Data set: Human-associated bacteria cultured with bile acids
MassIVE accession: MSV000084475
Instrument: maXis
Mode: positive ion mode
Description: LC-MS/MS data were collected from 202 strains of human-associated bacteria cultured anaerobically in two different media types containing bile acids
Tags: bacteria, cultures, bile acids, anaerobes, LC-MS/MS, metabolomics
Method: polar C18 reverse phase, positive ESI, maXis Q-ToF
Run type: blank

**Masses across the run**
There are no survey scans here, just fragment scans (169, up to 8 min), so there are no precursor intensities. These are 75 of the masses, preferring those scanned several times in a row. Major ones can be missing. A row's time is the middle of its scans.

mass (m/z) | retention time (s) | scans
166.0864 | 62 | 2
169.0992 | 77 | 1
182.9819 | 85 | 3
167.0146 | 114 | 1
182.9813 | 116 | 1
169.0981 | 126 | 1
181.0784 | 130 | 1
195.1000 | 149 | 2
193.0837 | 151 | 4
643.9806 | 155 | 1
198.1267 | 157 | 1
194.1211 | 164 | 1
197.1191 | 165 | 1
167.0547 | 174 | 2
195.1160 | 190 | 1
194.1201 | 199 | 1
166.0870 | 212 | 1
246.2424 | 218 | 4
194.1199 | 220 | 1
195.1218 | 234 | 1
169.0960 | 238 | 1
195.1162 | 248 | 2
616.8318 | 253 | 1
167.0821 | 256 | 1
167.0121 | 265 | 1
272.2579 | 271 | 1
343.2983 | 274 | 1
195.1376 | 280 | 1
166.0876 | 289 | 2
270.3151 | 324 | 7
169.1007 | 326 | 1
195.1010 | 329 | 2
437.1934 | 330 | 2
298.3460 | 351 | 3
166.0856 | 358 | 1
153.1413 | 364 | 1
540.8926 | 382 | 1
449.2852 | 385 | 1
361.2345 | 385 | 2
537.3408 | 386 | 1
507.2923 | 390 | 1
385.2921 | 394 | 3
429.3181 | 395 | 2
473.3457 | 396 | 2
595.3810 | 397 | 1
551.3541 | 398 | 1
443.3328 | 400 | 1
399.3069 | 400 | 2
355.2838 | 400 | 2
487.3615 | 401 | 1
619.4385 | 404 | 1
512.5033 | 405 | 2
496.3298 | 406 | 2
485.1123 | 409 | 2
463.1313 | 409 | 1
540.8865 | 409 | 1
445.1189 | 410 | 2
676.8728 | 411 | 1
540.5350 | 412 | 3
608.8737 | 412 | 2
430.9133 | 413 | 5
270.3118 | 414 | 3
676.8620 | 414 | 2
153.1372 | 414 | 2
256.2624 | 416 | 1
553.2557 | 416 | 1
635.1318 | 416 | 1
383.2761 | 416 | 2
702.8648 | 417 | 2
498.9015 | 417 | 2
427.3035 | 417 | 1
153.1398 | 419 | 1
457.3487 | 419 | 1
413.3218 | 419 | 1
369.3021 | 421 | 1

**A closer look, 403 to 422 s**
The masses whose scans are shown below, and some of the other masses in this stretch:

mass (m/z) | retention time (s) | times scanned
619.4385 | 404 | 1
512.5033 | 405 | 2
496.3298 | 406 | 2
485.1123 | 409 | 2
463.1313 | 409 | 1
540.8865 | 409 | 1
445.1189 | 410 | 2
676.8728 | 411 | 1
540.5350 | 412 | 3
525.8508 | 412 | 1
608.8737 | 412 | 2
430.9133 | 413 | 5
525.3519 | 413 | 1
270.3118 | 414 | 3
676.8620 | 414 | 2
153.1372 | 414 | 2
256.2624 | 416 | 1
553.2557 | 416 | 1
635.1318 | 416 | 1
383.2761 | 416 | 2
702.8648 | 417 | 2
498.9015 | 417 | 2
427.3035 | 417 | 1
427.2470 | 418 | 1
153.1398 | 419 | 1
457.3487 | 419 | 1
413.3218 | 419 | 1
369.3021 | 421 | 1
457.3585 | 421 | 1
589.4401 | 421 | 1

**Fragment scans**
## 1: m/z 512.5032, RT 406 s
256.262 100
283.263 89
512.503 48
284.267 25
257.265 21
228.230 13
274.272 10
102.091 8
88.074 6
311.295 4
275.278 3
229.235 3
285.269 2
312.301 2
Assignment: Ion formula C32H66NO3+; adduct and structure open. A better scan would help confirm this.

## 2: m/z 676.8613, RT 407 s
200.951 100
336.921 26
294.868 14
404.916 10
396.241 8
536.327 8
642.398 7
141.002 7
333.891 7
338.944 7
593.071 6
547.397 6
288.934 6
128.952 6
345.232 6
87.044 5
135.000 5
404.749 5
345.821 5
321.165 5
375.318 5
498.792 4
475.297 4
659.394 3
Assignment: Reads as inorganic or metal-containing ion. A better scan would help confirm this.

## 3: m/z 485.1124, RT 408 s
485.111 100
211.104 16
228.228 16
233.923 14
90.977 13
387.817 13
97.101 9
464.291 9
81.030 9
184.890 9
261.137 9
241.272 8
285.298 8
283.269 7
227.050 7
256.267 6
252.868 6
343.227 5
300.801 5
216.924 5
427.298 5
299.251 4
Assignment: Ion formula probably C23H21F3N2NaO3S+. Another ion of the same compound would help confirm this.

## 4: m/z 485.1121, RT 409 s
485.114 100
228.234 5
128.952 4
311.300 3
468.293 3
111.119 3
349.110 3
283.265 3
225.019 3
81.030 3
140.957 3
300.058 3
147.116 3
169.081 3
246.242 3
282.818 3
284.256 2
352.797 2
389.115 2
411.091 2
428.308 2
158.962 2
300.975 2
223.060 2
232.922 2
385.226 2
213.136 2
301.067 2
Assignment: Ion formula probably C23H21F3N2NaO3S+. Another ion of the same compound would help confirm this.

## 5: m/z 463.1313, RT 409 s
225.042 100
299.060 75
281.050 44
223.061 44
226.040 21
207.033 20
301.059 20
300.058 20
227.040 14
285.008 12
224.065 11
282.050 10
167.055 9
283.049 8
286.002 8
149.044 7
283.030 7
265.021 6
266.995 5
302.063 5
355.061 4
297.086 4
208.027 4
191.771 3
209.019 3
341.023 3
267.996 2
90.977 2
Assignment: No confident formula. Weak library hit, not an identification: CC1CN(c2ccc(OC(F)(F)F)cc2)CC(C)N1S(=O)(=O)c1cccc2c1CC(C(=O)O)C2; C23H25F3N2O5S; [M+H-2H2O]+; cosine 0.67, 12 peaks.

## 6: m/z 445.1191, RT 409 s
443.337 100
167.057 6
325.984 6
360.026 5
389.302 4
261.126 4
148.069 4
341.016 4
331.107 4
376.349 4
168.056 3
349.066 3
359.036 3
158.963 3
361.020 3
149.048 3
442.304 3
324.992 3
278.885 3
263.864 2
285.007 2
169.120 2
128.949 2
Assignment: Ion formula probably C23H20F3N2O2S+. Another ion of the same compound would help confirm this. Much of the strong signal is not assigned to this ion.

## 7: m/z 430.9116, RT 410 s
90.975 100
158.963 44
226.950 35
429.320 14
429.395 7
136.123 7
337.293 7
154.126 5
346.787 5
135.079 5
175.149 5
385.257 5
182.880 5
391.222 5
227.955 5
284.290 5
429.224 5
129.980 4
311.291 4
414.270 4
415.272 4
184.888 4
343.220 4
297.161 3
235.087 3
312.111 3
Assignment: Reads as salt cluster ion.

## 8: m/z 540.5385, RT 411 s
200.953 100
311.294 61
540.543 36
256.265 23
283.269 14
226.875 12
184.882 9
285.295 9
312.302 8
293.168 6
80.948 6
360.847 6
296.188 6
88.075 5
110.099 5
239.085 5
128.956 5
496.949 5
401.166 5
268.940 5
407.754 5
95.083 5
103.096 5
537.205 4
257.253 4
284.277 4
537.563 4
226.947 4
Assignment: Ion formula probably C34H70NO3+. A better scan would help confirm this.

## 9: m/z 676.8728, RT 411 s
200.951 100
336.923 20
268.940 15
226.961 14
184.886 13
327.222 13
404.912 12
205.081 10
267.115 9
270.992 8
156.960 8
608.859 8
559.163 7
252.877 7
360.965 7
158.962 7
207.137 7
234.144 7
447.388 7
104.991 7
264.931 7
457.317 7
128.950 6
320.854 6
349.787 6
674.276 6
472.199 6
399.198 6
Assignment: Reads as inorganic or metal-containing ion. A better scan would help confirm this.

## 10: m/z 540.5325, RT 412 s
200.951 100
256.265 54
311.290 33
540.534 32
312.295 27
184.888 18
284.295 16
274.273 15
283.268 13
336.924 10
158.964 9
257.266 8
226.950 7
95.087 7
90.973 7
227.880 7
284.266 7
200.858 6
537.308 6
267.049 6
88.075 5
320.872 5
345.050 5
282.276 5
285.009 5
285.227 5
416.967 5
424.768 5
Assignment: Ion formula probably C34H70NO3+. A better scan would help confirm this. Much of the strong signal is not assigned to this ion.

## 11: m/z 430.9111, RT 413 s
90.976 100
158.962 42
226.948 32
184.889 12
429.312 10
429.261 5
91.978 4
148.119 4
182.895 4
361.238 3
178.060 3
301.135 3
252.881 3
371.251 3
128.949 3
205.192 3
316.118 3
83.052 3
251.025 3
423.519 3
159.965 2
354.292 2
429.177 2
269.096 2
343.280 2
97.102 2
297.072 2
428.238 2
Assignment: Reads as salt cluster ion.

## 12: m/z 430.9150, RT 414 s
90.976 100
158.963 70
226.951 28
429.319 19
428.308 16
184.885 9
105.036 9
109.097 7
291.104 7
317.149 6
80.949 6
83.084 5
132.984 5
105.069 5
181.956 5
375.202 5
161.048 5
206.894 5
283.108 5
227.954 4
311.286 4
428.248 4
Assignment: Reads as salt cluster ion.

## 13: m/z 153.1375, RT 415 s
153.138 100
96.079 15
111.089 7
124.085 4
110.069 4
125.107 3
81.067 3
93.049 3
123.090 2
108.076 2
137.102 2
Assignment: Precursor loses C2H4 to 125.107. Small ions: 125.107 C7H13N2+. No confident formula. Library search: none.

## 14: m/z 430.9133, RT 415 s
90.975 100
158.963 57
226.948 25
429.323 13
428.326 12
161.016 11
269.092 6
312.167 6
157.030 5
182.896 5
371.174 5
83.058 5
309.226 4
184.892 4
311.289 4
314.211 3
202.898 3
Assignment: Reads as salt cluster ion.

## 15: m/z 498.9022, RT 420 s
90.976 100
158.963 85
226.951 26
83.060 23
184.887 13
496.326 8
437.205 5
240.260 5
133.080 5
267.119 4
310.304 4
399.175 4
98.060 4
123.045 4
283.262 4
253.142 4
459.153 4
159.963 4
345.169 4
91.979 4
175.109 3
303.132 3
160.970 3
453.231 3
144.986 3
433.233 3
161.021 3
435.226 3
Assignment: Reads as salt cluster ion.

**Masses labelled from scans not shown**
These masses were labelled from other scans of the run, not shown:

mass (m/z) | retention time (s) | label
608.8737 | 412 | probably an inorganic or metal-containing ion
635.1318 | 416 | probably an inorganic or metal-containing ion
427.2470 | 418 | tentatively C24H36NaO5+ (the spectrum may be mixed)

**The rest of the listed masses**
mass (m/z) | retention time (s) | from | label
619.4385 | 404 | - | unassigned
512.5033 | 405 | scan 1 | probably C32H66NO3+
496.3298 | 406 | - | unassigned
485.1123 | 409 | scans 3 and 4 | tentatively C23H21F3N2NaO3S+
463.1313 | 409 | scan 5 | unassigned
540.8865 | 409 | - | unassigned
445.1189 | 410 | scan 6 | tentatively C23H20F3N2O2S+ (the spectrum may be mixed)
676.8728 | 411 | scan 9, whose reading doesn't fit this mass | unassigned
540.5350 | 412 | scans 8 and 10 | tentatively C34H70NO3+
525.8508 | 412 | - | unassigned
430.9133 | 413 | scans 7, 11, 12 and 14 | probably a salt cluster ion
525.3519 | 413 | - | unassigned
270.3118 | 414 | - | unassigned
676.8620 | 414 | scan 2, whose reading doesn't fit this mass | unassigned
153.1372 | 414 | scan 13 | unassigned
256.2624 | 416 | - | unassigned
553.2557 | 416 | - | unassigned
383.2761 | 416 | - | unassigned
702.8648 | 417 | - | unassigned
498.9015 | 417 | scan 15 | probably a salt cluster ion
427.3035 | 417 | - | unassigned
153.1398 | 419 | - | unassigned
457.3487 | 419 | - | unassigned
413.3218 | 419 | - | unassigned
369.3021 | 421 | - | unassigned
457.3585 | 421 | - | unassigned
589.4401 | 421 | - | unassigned